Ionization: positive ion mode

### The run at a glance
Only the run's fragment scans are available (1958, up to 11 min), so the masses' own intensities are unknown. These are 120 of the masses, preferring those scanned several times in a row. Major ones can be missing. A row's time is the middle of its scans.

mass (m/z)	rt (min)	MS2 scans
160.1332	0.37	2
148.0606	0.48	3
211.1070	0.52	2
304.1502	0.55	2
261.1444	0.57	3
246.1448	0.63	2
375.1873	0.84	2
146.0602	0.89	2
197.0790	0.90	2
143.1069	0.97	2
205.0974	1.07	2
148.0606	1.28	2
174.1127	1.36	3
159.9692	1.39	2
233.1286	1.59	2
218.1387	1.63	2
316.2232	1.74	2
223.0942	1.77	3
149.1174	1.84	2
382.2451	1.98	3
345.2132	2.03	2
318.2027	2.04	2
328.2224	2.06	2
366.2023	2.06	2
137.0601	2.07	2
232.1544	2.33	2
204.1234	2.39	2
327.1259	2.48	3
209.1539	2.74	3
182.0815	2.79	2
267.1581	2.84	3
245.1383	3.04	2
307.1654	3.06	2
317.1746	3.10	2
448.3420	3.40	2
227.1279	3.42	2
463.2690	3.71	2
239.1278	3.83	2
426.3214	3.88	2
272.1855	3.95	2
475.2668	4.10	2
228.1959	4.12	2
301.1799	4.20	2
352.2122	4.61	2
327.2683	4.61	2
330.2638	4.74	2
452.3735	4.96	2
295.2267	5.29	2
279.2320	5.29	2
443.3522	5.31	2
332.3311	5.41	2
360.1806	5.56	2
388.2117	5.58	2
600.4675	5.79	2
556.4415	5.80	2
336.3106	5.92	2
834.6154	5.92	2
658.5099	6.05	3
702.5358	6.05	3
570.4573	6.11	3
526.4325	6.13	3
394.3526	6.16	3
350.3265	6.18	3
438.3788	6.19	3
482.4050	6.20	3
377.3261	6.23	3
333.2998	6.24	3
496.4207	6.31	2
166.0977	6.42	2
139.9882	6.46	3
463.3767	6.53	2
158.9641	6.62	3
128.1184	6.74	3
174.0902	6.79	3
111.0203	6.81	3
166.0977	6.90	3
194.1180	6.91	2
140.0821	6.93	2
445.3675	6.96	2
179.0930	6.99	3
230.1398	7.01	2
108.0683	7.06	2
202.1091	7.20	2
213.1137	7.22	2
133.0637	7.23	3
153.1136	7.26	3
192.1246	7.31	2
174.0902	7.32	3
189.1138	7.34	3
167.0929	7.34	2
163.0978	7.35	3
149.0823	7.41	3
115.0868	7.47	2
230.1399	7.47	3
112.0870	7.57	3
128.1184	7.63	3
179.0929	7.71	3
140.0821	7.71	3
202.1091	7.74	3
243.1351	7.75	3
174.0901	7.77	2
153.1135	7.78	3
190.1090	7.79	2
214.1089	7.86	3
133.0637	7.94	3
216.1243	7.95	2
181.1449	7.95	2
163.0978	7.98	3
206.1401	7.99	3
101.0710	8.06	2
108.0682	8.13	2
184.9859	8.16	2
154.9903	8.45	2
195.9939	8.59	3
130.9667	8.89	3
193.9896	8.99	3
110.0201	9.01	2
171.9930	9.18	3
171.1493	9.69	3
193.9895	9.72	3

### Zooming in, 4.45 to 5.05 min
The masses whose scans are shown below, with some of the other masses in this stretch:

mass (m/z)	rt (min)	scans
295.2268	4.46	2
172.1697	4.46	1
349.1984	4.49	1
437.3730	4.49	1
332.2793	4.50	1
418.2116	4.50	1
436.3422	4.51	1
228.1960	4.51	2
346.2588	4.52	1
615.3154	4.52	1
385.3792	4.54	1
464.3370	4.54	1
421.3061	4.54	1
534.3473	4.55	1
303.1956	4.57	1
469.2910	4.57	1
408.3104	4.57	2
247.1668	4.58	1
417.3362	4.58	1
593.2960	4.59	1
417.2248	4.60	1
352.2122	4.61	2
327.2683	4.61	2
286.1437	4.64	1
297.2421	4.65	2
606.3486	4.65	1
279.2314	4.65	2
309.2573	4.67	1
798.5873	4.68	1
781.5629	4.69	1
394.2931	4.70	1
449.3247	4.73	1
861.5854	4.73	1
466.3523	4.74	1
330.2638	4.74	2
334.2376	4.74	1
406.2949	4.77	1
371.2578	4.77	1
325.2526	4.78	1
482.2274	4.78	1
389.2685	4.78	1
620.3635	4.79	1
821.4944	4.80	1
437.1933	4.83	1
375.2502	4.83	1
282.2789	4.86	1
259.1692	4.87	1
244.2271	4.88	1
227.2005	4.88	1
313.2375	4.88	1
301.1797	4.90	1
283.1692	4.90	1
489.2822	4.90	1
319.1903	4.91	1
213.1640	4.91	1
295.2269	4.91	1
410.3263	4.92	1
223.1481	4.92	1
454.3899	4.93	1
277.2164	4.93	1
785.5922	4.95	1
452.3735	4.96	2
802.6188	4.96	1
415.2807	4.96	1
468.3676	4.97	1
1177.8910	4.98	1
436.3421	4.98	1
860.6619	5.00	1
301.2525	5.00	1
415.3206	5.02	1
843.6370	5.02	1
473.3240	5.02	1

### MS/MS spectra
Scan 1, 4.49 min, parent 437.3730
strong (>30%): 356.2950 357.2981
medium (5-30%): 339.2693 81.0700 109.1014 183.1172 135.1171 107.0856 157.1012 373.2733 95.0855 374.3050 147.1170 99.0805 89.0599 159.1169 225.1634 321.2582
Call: Small ions: 159.1169 C12H15+, 157.1012 C12H13+, 147.1170 C11H15+, 135.1171 C10H15+, 109.1014 C8H13+, 107.0856 C8H11+, 99.0805 C6H11O+, 95.0855 C7H11+, 89.0599 C4H9O2+, 81.0700 C6H9+.

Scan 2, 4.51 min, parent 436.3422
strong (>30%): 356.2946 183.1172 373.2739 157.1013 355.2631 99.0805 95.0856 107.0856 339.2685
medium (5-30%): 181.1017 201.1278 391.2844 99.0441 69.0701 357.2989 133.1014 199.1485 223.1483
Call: Composition C26H46NO4+; not identified further. Estimated probability 1.00.
Fragment ions:
  m/z 69.0701 C5H9+
  m/z 95.0856 C7H11+
  m/z 99.0441 C5H7O2+
  m/z 99.0805 C6H11O+
  m/z 107.0856 C8H11+
  m/z 133.1014 C10H13+
  m/z 157.1013 C12H13+
  m/z 181.1017 C14H13+
  m/z 183.1172 C14H15+
  m/z 199.1485 C15H19+
  m/z 201.1278 C14H17O+
  m/z 223.1483 C17H19+
  m/z 339.2685 C24H35O+
  m/z 355.2631 C24H35O2+
  m/z 356.2946 C24H38NO+
  m/z 373.2739 C24H37O3+
  m/z 391.2844 C24H39O4+ (loss of C2H7N)

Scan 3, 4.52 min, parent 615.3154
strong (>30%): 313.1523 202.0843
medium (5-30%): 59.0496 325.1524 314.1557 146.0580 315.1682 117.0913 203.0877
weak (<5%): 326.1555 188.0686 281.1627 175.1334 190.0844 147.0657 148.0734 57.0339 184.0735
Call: [M+Na]+ of C33H44N4O6; best candidate, uncertain: Urobilinogen, CCC1=C(C)C(Cc2[nH]c(Cc3[nH]c(CC4NC(=O)C(C)=C4CC)c(C)c3CCC(=O)O)c(CCC(=O)O)c2C)NC1=O. Estimated probability 0.54. Likely class: Tetrapyrroles and derivatives.
Candidates for C33H44N4O6 [M+Na]+, with the chance of each:
  Urobilinogen, CCC1=C(C)C(Cc2[nH]c(Cc3[nH]c(CC4NC(=O)C(C)=C4CC)c(C)c3CCC(=O)O)c(CCC(=O)O)c2C)NC1=O: 0.54
  CCC1=C(C)C(Cc2[nH]c(Cc3[nH]c(CC4NC(=O)C(CC)=C4C)c(C)c3CCC(=O)O)c(CCC(=O)O)c2C)NC1=O: 0.16
  something else: 0.30
Fragment ions:
  m/z 59.0496 C3H7O+
  m/z 117.0913 C6H13O2+
  m/z 146.0580 C7H9NNaO+
  m/z 202.0843 C10H13NNaO2+
  m/z 313.1523 C16H22N2NaO3+
  m/z 315.1682 C16H24N2NaO3+
  m/z 325.1524 C17H22N2NaO3+

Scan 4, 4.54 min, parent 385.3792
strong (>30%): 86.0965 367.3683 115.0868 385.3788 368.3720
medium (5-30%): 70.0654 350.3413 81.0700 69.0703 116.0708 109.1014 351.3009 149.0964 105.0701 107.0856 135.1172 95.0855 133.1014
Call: Ion C23H49N2O2+, likely [M+H]+ of C23H48N2O2; structure open. Estimated probability 0.83. Likely class: Fatty Acyls.
Candidates for C23H48N2O2 [M+H]+, with the chance of each:
  CCCCCCC(O)CCCCCCCCCCC(=O)NCCCCCN (in silico): 0.13
  CCCCCCCCCCCCCCCC(O)CC(=O)NCCCCCN (in silico): 0.06
  something else: 0.81
Fragment ions:
  m/z 69.0703 C5H9+
  m/z 70.0654 C4H8N+
  m/z 81.0700 C6H9+
  m/z 86.0965 C5H12N+
  m/z 95.0855 C7H11+
  m/z 105.0701 C8H9+
  m/z 107.0856 C8H11+
  m/z 109.1014 C8H13+
  m/z 115.0868 C5H11N2O+
  m/z 116.0708 C5H10NO2+
  m/z 133.1014 C10H13+
  m/z 135.1172 C10H15+
  m/z 149.0964 C10H13O+
  m/z 350.3413 C23H44NO+ (loss of H2O + NH3)
  m/z 367.3683 C23H47N2O+ (loss of H2O)
  m/z 385.3788 C23H49N2O2+ (precursor)

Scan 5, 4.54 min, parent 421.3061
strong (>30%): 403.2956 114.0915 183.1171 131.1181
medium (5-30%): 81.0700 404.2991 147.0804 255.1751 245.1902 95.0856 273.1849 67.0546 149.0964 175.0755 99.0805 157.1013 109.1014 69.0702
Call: Ion C24H41N2O4+, likely [M+H]+ of C24H40N2O4; structure open. Estimated probability 0.81.
Fragment ions:
  m/z 67.0546 C5H7+
  m/z 69.0702 C5H9+
  m/z 81.0700 C6H9+
  m/z 95.0856 C7H11+
  m/z 99.0805 C6H11O+
  m/z 109.1014 C8H13+
  m/z 114.0915 C6H12NO+
  m/z 131.1181 C6H15N2O+
  m/z 147.0804 C10H11O+
  m/z 149.0964 C10H13O+
  m/z 157.1013 C12H13+
  m/z 175.0755 C11H11O2+
  m/z 183.1171 C14H15+
  m/z 245.1902 C17H25O+ (loss of C7H16N2O3)
  m/z 273.1849 C18H25O2+ (loss of C6H16N2O2)
  m/z 403.2956 C24H39N2O3+ (loss of H2O)

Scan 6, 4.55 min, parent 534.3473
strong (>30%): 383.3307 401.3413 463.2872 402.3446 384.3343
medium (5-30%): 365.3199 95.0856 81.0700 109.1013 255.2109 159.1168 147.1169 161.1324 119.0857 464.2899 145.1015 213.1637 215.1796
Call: Ion C27H52NO7S+, likely [M+NH4]+ of C27H48O7S; structure open. Estimated probability 0.97.
Candidates for C27H48O7S [M+NH4]+, with the chance of each:
  CC(CCCC(C)C1CCC2C3C(O)CC4CC(O)CCC4(C)C3CC(O)C12C)COS(=O)(=O)O (in silico): 0.13
  something else: 0.87
Fragment ions:
  m/z 81.0700 C6H9+
  m/z 95.0856 C7H11+
  m/z 109.1013 C8H13+
  m/z 119.0857 C9H11+
  m/z 145.1015 C11H13+
  m/z 147.1169 C11H15+
  m/z 159.1168 C12H15+
  m/z 161.1324 C12H17+
  m/z 213.1637 C16H21+
  m/z 215.1796 C16H23+
  m/z 255.2109 C19H27+
  m/z 463.2872 C27H43O4S+

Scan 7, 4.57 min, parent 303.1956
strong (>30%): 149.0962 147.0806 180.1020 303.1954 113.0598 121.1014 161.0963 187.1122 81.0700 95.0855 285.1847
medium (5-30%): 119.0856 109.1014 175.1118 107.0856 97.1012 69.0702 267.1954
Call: Composition C19H27O3+; not identified further. Estimated probability 1.00.
Candidates for C19H26O3 [M+H]+, with the chance of each:
  Allethrin, C=CCC1=C(C)C(OC(=O)C2C(C=C(C)C)C2(C)C)CC1=O: 0.48
  COc1cc2c(cc1C)CCC1C(C)(C(=O)O)CCCC21C: 0.12
  something else: 0.40
Fragment ions:
  m/z 69.0702 C5H9+
  m/z 81.0700 C6H9+
  m/z 95.0855 C7H11+
  m/z 97.1012 C7H13+
  m/z 107.0856 C8H11+ (loss of C11H16O3)
  m/z 109.1014 C8H13+ (loss of C11H14O3)
  m/z 113.0598 C6H9O2+ (loss of C13H18O)
  m/z 119.0856 C9H11+ (loss of C10H16O3)
  m/z 121.1014 C9H13+ (loss of C10H14O3)
  m/z 147.0806 C10H11O+ (loss of C9H16O2)
  m/z 149.0962 C10H13O+ (loss of C9H14O2)
  m/z 161.0963 C11H13O+ (loss of C8H14O2)
  m/z 175.1118 C12H15O+ (loss of C7H12O2)
  m/z 187.1122 C13H15O+ (loss of C6H12O2)
  m/z 285.1847 C19H25O2+ (loss of H2O)
  m/z 303.1954 C19H27O3+ (precursor)

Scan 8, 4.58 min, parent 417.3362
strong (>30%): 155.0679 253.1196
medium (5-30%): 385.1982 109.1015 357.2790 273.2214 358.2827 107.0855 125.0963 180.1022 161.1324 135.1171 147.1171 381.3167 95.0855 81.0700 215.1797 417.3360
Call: Composition C27H45O3+; not identified further. Much of the strong signal is not assigned to this ion.

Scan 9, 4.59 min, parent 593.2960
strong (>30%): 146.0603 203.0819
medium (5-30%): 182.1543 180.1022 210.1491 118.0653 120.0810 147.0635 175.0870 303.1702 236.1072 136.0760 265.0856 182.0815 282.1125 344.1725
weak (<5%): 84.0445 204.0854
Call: Small ions: 136.0760 C8H10NO+, 120.0810 C8H10N+, 118.0653 C8H8N+.

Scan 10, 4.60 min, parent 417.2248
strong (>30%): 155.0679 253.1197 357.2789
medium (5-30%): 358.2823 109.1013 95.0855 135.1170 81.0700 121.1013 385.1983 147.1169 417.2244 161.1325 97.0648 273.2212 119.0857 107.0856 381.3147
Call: Tentative composition C22H34NaO6+. Estimated probability 0.56.
Fragment ions:
  m/z 81.0700 C6H9+
  m/z 95.0855 C7H11+
  m/z 97.0648 C6H9O+
  m/z 107.0856 C8H11+
  m/z 109.1013 C8H13+
  m/z 119.0857 C9H11+
  m/z 121.1013 C9H13+
  m/z 135.1170 C10H15+
  m/z 147.1169 C11H15+
  m/z 155.0679 C6H12NaO3+
  m/z 161.1325 C12H17+
  m/z 253.1197 C15H18NaO2+ (loss of C7H16O4)
  m/z 273.2212 C19H29O+ (loss of C3H5NaO5)
  m/z 385.1983 C21H30NaO5+ (loss of CH4O)
  m/z 417.2244 C22H34NaO6+ (precursor)

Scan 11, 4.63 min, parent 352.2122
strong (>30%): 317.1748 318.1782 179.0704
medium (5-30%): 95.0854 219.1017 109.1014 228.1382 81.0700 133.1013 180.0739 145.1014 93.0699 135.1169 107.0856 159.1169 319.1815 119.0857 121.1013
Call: Ion C19H30NO5+, likely [M+NH4]+ of C19H26O5; structure open. Estimated probability 0.95.
Fragment ions:
  m/z 81.0700 C6H9+
  m/z 93.0699 C7H9+
  m/z 95.0854 C7H11+
  m/z 107.0856 C8H11+
  m/z 109.1014 C8H13+
  m/z 119.0857 C9H11+
  m/z 121.1013 C9H13+
  m/z 133.1013 C10H13+
  m/z 135.1169 C10H15+
  m/z 145.1014 C11H13+
  m/z 159.1169 C12H15+ (loss of C7H15NO5)
  m/z 179.0704 C10H11O3+ (loss of C9H19NO2)
  m/z 219.1017 C13H15O3+ (loss of C6H15NO2)
  m/z 317.1748 C19H25O4+ (loss of H2O + NH3)

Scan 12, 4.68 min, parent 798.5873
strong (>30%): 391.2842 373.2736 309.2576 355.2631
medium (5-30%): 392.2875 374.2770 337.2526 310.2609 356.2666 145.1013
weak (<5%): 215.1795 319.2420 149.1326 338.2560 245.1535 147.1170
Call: [2M+NH4]+ of C24H38O4; probably 12-Ketolithocholic acid, CC(CCC(=O)O)C1CCC2C3CCC4CC(O)CCC4(C)C3CC(=O)C12C or a near isomer. Estimated probability 0.74. Likely class: Steroids and steroid derivatives. Another ion of the same compound would help confirm this.
Fragment ions:
  m/z 145.1013 C11H13+
  m/z 309.2576 C23H33+
  m/z 337.2526 C24H33O+
  m/z 355.2631 C24H35O2+
  m/z 373.2736 C24H37O3+
  m/z 391.2842 C24H39O4+

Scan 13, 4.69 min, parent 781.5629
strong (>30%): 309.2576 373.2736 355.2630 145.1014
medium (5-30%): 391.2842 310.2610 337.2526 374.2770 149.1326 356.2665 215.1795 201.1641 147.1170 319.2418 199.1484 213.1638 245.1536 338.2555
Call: Elutes with scan 12, and the two masses fit one molecule, C24H38O4, as [2M+NH4]+ there and [2M+H]+ here. So this ion is probably C48H77O8+.
Fragment ions:
  m/z 145.1014 C11H13+
  m/z 147.1170 C11H15+
  m/z 149.1326 C11H17+
  m/z 199.1484 C15H19+
  m/z 201.1641 C15H21+
  m/z 213.1638 C16H21+
  m/z 215.1795 C16H23+
  m/z 245.1536 C16H21O2+
  m/z 309.2576 C23H33+
  m/z 319.2418 C24H31+
  m/z 337.2526 C24H33O+
  m/z 355.2630 C24H35O2+
  m/z 373.2736 C24H37O3+
  m/z 391.2842 C24H39O4+

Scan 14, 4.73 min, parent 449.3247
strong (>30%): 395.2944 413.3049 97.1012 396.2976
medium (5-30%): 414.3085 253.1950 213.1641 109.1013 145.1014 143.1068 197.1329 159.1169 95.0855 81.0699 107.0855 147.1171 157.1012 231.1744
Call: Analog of trihydroxycholestanoic acid (CC(CCCC(C)C1CCC2C3C(O)CC4CC(O)CCC4(C)C3CC(O)C12C)C(=O)O); mass difference -2.0157, -H2. So [M+H]+ of C27H44O5. Suggests two fewer hydrogens (one more ring or double bond). Treat the relationship as a lead only.
Fragment ions:
  m/z 81.0699 C6H9+
  m/z 95.0855 C7H11+
  m/z 97.1012 C7H13+
  m/z 107.0855 C8H11+
  m/z 109.1013 C8H13+
  m/z 145.1014 C11H13+
  m/z 147.1171 C11H15+
  m/z 157.1012 C12H13+
  m/z 159.1169 C12H15+
  m/z 197.1329 C15H17+
  m/z 213.1641 C16H21+
  m/z 395.2944 C27H39O2+ (loss of 3 H2O)
  m/z 413.3049 C27H41O3+ (loss of 2 H2O)

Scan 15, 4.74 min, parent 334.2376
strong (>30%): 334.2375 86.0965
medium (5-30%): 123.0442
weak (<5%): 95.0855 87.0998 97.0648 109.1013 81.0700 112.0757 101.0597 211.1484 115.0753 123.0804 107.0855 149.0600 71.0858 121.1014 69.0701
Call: Composition C20H32NO3+; not identified further. Estimated probability 0.96.
Fragment ions:
  m/z 86.0965 C5H12N+
  m/z 95.0855 C7H11+
  m/z 123.0442 C7H7O2+
  m/z 334.2375 C20H32NO3+ (precursor)

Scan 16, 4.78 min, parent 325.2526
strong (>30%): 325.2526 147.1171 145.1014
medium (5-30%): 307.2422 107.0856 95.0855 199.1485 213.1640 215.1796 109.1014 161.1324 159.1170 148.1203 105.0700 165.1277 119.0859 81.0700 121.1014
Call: Composition C23H33O+; not identified further. Estimated probability 0.99.
Fragment ions:
  m/z 81.0700 C6H9+
  m/z 95.0855 C7H11+
  m/z 105.0700 C8H9+
  m/z 107.0856 C8H11+
  m/z 109.1014 C8H13+
  m/z 119.0859 C9H11+
  m/z 121.1014 C9H13+
  m/z 145.1014 C11H13+ (loss of C12H20O)
  m/z 147.1171 C11H15+ (loss of C12H18O)
  m/z 159.1170 C12H15+ (loss of C11H18O)
  m/z 161.1324 C12H17+ (loss of C11H16O)
  m/z 165.1277 C11H17O+ (loss of C12H16)
  m/z 199.1485 C15H19+ (loss of C8H14O)
  m/z 213.1640 C16H21+ (loss of C7H12O)
  m/z 215.1796 C16H23+ (loss of C7H10O)
  m/z 307.2422 C23H31+ (loss of H2O)
  m/z 325.2526 C23H33O+ (precursor)

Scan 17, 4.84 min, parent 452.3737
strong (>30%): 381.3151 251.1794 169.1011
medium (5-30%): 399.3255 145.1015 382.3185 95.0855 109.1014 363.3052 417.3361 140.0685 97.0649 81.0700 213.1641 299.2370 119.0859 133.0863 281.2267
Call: Ion C27H50NO4+, likely [M+NH4]+ of C27H46O4; structure open. Estimated probability 0.89. Likely class: Steroids and steroid derivatives.
Candidates for C27H46O4 [M+NH4]+, with the chance of each:
  CC(CO)CCCC(C)C1CCC2C3C(O)C=C4CC(O)CCC4(C)C3CC(O)C12C: 0.08
  5-Cholestene-3beta,7alpha,12alpha,25-tetrol, CC(CCCC(C)(C)O)C1CCC2C3C(O)C=C4CC(O)CCC4(C)C3CC(O)C12C: 0.05
  something else: 0.87
Fragment ions:
  m/z 81.0700 C6H9+
  m/z 95.0855 C7H11+
  m/z 97.0649 C6H9O+
  m/z 109.1014 C8H13+
  m/z 119.0859 C9H11+
  m/z 145.1015 C11H13+
  m/z 169.1011 C13H13+
  m/z 213.1641 C16H21+
  m/z 363.3052 C27H39+
  m/z 381.3151 C27H41O+
  m/z 399.3255 C27H43O2+ (loss of 2 H2O + NH3)
  m/z 417.3361 C27H45O3+ (loss of H2O + NH3)

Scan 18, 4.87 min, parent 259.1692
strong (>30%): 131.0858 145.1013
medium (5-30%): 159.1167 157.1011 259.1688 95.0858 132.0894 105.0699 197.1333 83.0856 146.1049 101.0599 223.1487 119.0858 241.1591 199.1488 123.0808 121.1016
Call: Composition C17H23O2+; not identified further. Estimated probability 1.00.
Fragment ions:
  m/z 83.0856 C6H11+ (loss of C11H12O2)
  m/z 95.0858 C7H11+ (loss of C10H12O2)
  m/z 101.0599 C5H9O2+ (loss of C12H14)
  m/z 105.0699 C8H9+ (loss of C9H14O2)
  m/z 119.0858 C9H11+ (loss of C8H12O2)
  m/z 121.1016 C9H13+ (loss of C8H10O2)
  m/z 123.0808 C8H11O+ (loss of C9H12O)
  m/z 131.0858 C10H11+ (loss of C7H12O2)
  m/z 145.1013 C11H13+ (loss of C6H10O2)
  m/z 157.1011 C12H13+ (loss of C5H10O2)
  m/z 159.1167 C12H15+ (loss of C5H8O2)
  m/z 197.1333 C15H17+ (loss of C2H6O2)
  m/z 199.1488 C15H19+ (loss of C2H4O2)
  m/z 223.1487 C17H19+ (loss of 2 H2O)
  m/z 241.1591 C17H21O+ (loss of H2O)
  m/z 259.1688 C17H23O2+ (precursor)

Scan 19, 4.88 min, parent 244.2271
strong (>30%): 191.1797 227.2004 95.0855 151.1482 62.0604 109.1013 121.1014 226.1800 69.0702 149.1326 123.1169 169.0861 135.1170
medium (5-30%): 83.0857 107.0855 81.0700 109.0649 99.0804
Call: NAE 12:0, C14H29NO2, [M+H]+; N-acylethanolamine by its class-specific fragments. Branching and the place of the chain on the backbone are not determined.
Fragment ions:
  m/z 62.0604 C2H8NO+ (loss of C12H22O)
  m/z 69.0702 C5H9+ (loss of C9H21NO2)
  m/z 81.0700 C6H9+
  m/z 83.0857 C6H11+ (loss of C8H19NO2)
  m/z 95.0855 C7H11+
  m/z 99.0804 C6H11O+ (loss of C8H19NO)
  m/z 107.0855 C8H11+
  m/z 109.0649 C7H9O+
  m/z 109.1013 C8H13+
  m/z 121.1014 C9H13+
  m/z 123.1169 C9H15+
  m/z 149.1326 C11H17+
  m/z 151.1482 C11H19+
  m/z 191.1797 C14H23+ (loss of 2 H2O + NH3)
  m/z 227.2004 C14H27O2+ (loss of NH3)

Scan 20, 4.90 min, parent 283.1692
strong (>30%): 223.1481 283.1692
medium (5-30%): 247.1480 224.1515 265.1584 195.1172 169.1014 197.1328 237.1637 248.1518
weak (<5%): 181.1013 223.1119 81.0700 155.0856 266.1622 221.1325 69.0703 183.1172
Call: Composition C19H23O2+; not identified further. Estimated probability 1.00.
Fragment ions:
  m/z 169.1014 C13H13+ (loss of C6H10O2)
  m/z 181.1013 C14H13+ (loss of C5H10O2)
  m/z 195.1172 C15H15+ (loss of C4H8O2)
  m/z 197.1328 C15H17+ (loss of C4H6O2)
  m/z 223.1481 C17H19+ (loss of C2H4O2)
  m/z 237.1637 C18H21+ (loss of CH2O2)
  m/z 247.1480 C19H19+ (loss of 2 H2O)
  m/z 265.1584 C19H21O+ (loss of H2O)
  m/z 283.1692 C19H23O2+ (precursor)

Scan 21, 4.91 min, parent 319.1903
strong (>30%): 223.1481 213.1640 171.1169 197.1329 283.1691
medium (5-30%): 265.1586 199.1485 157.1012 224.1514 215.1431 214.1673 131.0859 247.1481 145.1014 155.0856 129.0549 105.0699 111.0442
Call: Level 3: related to the [M+H]+ ion of Compactin diol lactone, CC1C=CC2=CCCC(O)C2C1CCC1CC(O)CC(=O)O1, with +C (+12.0000 Da). That gives C19H26O4 ([M+H]+). The formula is firmer than the structure.
Fragment ions:
  m/z 105.0699 C8H9+
  m/z 131.0859 C10H11+ (loss of C9H16O4)
  m/z 145.1014 C11H13+ (loss of C8H14O4)
  m/z 155.0856 C12H11+ (loss of C7H16O4)
  m/z 157.1012 C12H13+ (loss of C7H14O4)
  m/z 171.1169 C13H15+ (loss of C6H12O4)
  m/z 197.1329 C15H17+ (loss of C4H10O4)
  m/z 199.1485 C15H19+ (loss of C4H8O4)
  m/z 213.1640 C16H21+ (loss of C3H6O4)
  m/z 215.1431 C15H19O+ (loss of C4H8O3)
  m/z 223.1481 C17H19+
  m/z 247.1481 C19H19+
  m/z 265.1586 C19H21O+ (loss of 3 H2O)
  m/z 283.1691 C19H23O2+ (loss of 2 H2O)

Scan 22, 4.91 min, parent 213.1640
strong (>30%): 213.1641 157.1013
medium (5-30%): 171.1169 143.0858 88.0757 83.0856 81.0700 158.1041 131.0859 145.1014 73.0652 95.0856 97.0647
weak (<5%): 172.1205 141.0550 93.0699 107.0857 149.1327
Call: Composition C16H21+; not identified further. Estimated probability 0.96.
Fragment ions:
  m/z 81.0700 C6H9+ (loss of C10H12)
  m/z 83.0856 C6H11+ (loss of C10H10)
  m/z 93.0699 C7H9+ (loss of C9H12)
  m/z 95.0856 C7H11+ (loss of C9H10)
  m/z 107.0857 C8H11+ (loss of C8H10)
  m/z 131.0859 C10H11+ (loss of C6H10)
  m/z 143.0858 C11H11+ (loss of C5H10)
  m/z 145.1014 C11H13+ (loss of C5H8)
  m/z 149.1327 C11H17+ (loss of C5H4)
  m/z 157.1013 C12H13+ (loss of C4H8)
  m/z 171.1169 C13H15+ (loss of C3H6)
  m/z 213.1641 C16H21+ (precursor)

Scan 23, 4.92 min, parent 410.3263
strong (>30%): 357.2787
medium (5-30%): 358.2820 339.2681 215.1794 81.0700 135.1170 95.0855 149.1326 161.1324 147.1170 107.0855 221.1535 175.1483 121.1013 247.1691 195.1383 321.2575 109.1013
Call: [M+NH4]+ of Deoxycholic acid (C24H40O4); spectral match. CC(CCC(=O)O)C1CCC2C3CCC4CC(O)CCC4(C)C3CC(O)C12C Ambiguous: ChenoDeoxyCholic acid (CC(CCC(=O)O)C1CCC2C3C(O)CC4CC(O)CCC4(C)C3CCC12C) fits too.
Fragment ions:
  m/z 81.0700 C6H9+
  m/z 95.0855 C7H11+
  m/z 107.0855 C8H11+
  m/z 109.1013 C8H13+
  m/z 121.1013 C9H13+
  m/z 135.1170 C10H15+
  m/z 147.1170 C11H15+
  m/z 149.1326 C11H17+
  m/z 161.1324 C12H17+
  m/z 175.1483 C13H19+
  m/z 195.1383 C12H19O2+
  m/z 215.1794 C16H23+
  m/z 221.1535 C14H21O2+ (loss of C10H23NO2)
  m/z 321.2575 C24H33+
  m/z 339.2681 C24H35O+
  m/z 357.2787 C24H37O2+ (loss of 2 H2O + NH3)

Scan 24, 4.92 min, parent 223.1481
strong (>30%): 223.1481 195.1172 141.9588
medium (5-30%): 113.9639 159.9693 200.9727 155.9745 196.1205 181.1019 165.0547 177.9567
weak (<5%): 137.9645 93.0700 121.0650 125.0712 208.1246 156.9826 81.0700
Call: Tentative composition C17H19+. The call may need more than this one scan.

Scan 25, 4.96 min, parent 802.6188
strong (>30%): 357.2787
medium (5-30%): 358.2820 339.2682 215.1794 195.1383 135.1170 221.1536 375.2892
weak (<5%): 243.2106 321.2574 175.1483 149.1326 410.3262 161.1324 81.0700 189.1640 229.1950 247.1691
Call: Elutes with scan 23, and together they fit one molecule, C24H40O4, as [M+NH4]+ there and [2M+NH4]+ here. That would make the ion C48H84NO8+.
Fragment ions:
  m/z 135.1170 C10H15+
  m/z 149.1326 C11H17+
  m/z 175.1483 C13H19+
  m/z 195.1383 C12H19O2+
  m/z 215.1794 C16H23+
  m/z 221.1536 C14H21O2+
  m/z 243.2106 C18H27+
  m/z 321.2574 C24H33+
  m/z 339.2682 C24H35O+
  m/z 357.2787 C24H37O2+
  m/z 375.2892 C24H39O3+

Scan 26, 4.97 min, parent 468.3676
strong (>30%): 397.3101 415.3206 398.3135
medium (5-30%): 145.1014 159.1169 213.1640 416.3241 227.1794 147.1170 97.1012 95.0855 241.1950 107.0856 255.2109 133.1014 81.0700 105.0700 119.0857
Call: Putatively trihydroxycholestanoic acid (C27H46O5, [M+NH4]+): CC(CCCC(C)C1CCC2C3C(O)CC4CC(O)CCC4(C)C3CC(O)C12C)C(=O)O. Class: Steroids and steroid derivatives.
Fragment ions:
  m/z 81.0700 C6H9+
  m/z 95.0855 C7H11+
  m/z 97.1012 C7H13+
  m/z 105.0700 C8H9+
  m/z 107.0856 C8H11+
  m/z 119.0857 C9H11+
  m/z 133.1014 C10H13+
  m/z 145.1014 C11H13+
  m/z 147.1170 C11H15+
  m/z 159.1169 C12H15+
  m/z 213.1640 C16H21+
  m/z 227.1794 C17H23+
  m/z 241.1950 C18H25+
  m/z 255.2109 C19H27+
  m/z 397.3101 C27H41O2+
  m/z 415.3206 C27H43O3+ (loss of 2 H2O + NH3)

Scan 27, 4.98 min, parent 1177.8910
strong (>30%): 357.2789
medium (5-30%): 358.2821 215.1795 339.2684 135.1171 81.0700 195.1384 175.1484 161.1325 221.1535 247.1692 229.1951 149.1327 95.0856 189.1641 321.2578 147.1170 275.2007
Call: Small ions: 161.1325 C12H17+, 149.1327 C11H17+, 147.1170 C11H15+, 135.1171 C10H15+, 95.0856 C7H11+, 81.0700 C6H9+.

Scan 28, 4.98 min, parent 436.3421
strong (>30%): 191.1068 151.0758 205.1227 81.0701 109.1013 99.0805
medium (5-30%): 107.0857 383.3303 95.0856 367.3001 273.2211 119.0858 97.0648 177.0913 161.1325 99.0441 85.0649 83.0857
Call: Composition C26H46NO4+; not identified further. Estimated probability 0.99.
Fragment ions:
  m/z 81.0701 C6H9+
  m/z 83.0857 C6H11+
  m/z 85.0649 C5H9O+
  m/z 95.0856 C7H11+
  m/z 97.0648 C6H9O+
  m/z 99.0441 C5H7O2+
  m/z 99.0805 C6H11O+
  m/z 107.0857 C8H11+
  m/z 109.1013 C8H13+
  m/z 119.0858 C9H11+
  m/z 151.0758 C9H11O2+
  m/z 161.1325 C12H17+
  m/z 177.0913 C11H13O2+
  m/z 191.1068 C12H15O2+
  m/z 205.1227 C13H17O2+
  m/z 273.2211 C19H29O+ (loss of C7H17NO3)

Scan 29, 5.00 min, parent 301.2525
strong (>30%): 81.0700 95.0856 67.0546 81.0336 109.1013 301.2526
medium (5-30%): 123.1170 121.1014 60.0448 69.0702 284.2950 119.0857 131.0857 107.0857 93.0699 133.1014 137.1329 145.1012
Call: Composition C21H33O+; not identified further. Estimated probability 0.99.
Fragment ions:
  m/z 67.0546 C5H7+
  m/z 69.0702 C5H9+
  m/z 81.0336 C5H5O+
  m/z 81.0700 C6H9+
  m/z 93.0699 C7H9+
  m/z 95.0856 C7H11+
  m/z 107.0857 C8H11+ (loss of C13H22O)
  m/z 109.1013 C8H13+ (loss of C13H20O)
  m/z 119.0857 C9H11+ (loss of C12H22O)
  m/z 121.1014 C9H13+ (loss of C12H20O)
  m/z 123.1170 C9H15+ (loss of C12H18O)
  m/z 131.0857 C10H11+ (loss of C11H22O)
  m/z 133.1014 C10H13+ (loss of C11H20O)
  m/z 137.1329 C10H17+ (loss of C11H16O)
  m/z 145.1012 C11H13+ (loss of C10H20O)
  m/z 301.2526 C21H33O+ (precursor)

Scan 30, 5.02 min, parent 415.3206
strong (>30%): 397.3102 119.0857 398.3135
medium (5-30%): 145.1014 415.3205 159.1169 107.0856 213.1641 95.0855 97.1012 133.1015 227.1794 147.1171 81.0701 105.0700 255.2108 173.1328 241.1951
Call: Appears at about the same time as scan 26, and together they fit one molecule, C27H46O5, as [M+NH4]+ there and [M+H-2H2O]+ here. The ion is then C27H43O3+.
Candidates for C27H46O5 [M+H-2H2O]+, with the chance of each:
  trihydroxycholestanoic acid, CC(CCCC(C)C1CCC2C3C(O)CC4CC(O)CCC4(C)C3CC(O)C12C)C(=O)O: 0.14
  something else: 0.86
Fragment ions:
  m/z 81.0701 C6H9+
  m/z 95.0855 C7H11+
  m/z 97.1012 C7H13+
  m/z 105.0700 C8H9+
  m/z 107.0856 C8H11+
  m/z 119.0857 C9H11+
  m/z 133.1015 C10H13+
  m/z 145.1014 C11H13+
  m/z 147.1171 C11H15+
  m/z 159.1169 C12H15+
  m/z 173.1328 C13H17+
  m/z 213.1641 C16H21+
  m/z 227.1794 C17H23+ (loss of C10H20O3)
  m/z 241.1951 C18H25+ (loss of C9H18O3)
  m/z 255.2108 C19H27+ (loss of C8H16O3)
  m/z 397.3102 C27H41O2+ (loss of H2O)
  m/z 415.3205 C27H43O3+ (precursor)

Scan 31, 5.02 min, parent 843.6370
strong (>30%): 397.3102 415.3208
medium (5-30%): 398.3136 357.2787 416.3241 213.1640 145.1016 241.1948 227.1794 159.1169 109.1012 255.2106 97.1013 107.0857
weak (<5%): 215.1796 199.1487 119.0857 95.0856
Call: Small ions: 159.1169 C12H15+, 145.1016 C11H13+, 109.1012 C8H13+, 107.0857 C8H11+, 97.1013 C7H13+.

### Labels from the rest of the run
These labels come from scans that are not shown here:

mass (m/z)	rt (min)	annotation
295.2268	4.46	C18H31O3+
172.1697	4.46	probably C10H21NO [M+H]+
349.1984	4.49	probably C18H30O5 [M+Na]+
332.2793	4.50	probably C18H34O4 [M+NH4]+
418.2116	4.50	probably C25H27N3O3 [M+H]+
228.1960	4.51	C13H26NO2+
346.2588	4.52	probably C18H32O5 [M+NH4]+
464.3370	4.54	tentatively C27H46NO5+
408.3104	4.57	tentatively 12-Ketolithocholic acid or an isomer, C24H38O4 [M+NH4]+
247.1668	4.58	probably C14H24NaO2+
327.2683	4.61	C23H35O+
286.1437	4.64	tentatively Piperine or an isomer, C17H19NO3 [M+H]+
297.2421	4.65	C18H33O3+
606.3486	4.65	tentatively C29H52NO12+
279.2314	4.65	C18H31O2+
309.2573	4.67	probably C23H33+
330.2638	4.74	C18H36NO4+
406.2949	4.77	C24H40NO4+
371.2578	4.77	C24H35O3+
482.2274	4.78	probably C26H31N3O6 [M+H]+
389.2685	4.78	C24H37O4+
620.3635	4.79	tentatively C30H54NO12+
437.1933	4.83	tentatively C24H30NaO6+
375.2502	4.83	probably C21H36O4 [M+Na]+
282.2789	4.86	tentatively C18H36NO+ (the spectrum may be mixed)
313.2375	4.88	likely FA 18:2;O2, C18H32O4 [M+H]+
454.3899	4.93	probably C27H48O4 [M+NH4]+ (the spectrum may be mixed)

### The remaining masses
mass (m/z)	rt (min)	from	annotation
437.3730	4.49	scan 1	unknown
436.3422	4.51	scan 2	C26H46NO4+
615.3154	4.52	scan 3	tentatively Urobilinogen, C33H44N4O6 [M+Na]+
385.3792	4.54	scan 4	probably C23H48N2O2 [M+H]+
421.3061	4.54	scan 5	probably C24H40N2O4 [M+H]+
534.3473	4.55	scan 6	probably C27H48O7S [M+NH4]+
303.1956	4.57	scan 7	C19H27O3+
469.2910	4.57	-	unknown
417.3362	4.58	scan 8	probably C27H45O3+ (the spectrum may be mixed)
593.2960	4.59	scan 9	unknown
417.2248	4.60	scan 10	tentatively C22H34NaO6+
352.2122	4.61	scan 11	probably C19H26O5 [M+NH4]+
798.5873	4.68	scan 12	likely 12-Ketolithocholic acid or an isomer, C24H38O4 [2M+NH4]+
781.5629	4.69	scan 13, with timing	probably [2M+H]+ of the molecule that gives 798.5873 (likely 12-Ketolithocholic acid or an isomer)
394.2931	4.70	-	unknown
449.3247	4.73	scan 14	probably C27H44O5 [M+H]+
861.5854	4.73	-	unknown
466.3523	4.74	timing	probably [M+NH4]+ of the molecule that gives 449.3247 (C27H44O5)
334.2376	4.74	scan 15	C20H32NO3+
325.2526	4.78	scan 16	C23H33O+
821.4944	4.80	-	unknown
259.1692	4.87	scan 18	C17H23O2+
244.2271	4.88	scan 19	NAE 12:0, C14H29NO2 [M+H]+
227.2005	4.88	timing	probably [M+H-NH3]+ of the molecule that gives 244.2271 (NAE 12:0)
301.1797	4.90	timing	probably [M+H-H2O]+ of the molecule that gives 319.1903 (C19H26O4)
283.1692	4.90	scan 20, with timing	probably [M+H-2H2O]+ of the molecule that gives 319.1903 (C19H26O4)
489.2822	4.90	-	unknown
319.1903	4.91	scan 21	probably C19H26O4 [M+H]+
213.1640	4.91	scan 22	C16H21+
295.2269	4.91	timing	probably [M+H-H2O]+ of the molecule that gives 313.2375 (likely FA 18:2;O2)
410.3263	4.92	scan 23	putatively Deoxycholic acid or an isomer, C24H40O4 [M+NH4]+
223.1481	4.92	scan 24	tentatively C17H19+
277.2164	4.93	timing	probably [M+H-2H2O]+ of the molecule that gives 313.2375 (likely FA 18:2;O2)
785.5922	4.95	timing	probably [2M+H]+ of the molecule that gives 410.3263 (putatively Deoxycholic acid or an isomer)
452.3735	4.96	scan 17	probably C27H46O4 [M+NH4]+
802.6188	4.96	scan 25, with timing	probably [2M+NH4]+ of the molecule that gives 410.3263 (putatively Deoxycholic acid or an isomer)
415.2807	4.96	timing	probably [M+Na]+ of the molecule that gives 410.3263 (putatively Deoxycholic acid or an isomer)
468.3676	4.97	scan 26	putatively trihydroxycholestanoic acid, C27H46O5 [M+NH4]+
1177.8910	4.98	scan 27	unknown
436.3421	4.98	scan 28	C26H46NO4+
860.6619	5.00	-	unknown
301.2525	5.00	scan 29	C21H33O+
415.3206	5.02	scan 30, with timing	probably [M+H-2H2O]+ of the molecule that gives 468.3676 (putatively trihydroxycholestanoic acid)
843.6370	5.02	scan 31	unknown
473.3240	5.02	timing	probably [M+Na]+ of the molecule that gives 468.3676 (putatively trihydroxycholestanoic acid)

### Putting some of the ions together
- At 4.68 min, 2 masses probably come from one molecule, likely 12-Ketolithocholic acid or an isomer (C24H38O4): 798.5873 [2M+NH4]+ and 781.5629 [2M+H]+.
- At 4.73 min, 2 masses probably come from one molecule, C27H44O5: 449.3247 [M+H]+ and 466.3523 [M+NH4]+.
- At 4.88 min, 2 masses probably come from one molecule, NAE 12:0 (C14H29NO2): 244.2271 [M+H]+ and 227.2005 [M+H-NH3]+.
- At 4.88 min, 3 masses probably come from one molecule, likely FA 18:2;O2 (C18H32O4): 313.2375 [M+H]+, 295.2269 [M+H-H2O]+ and 277.2164 [M+H-2H2O]+.
- At 4.91 min, 3 masses probably come from one molecule, C19H26O4: 319.1903 [M+H]+, 301.1797 [M+H-H2O]+ and 283.1692 [M+H-2H2O]+.
- At 4.92 min, 4 masses probably come from one molecule, putatively Deoxycholic acid or an isomer (C24H40O4): 410.3263 [M+NH4]+, 415.2807 [M+Na]+, 785.5922 [2M+H]+ and 802.6188 [2M+NH4]+.
- At 4.97 min, 3 masses probably come from one molecule, putatively trihydroxycholestanoic acid (C27H46O5): 468.3676 [M+NH4]+, 473.3240 [M+Na]+ and 415.3206 [M+H-2H2O]+.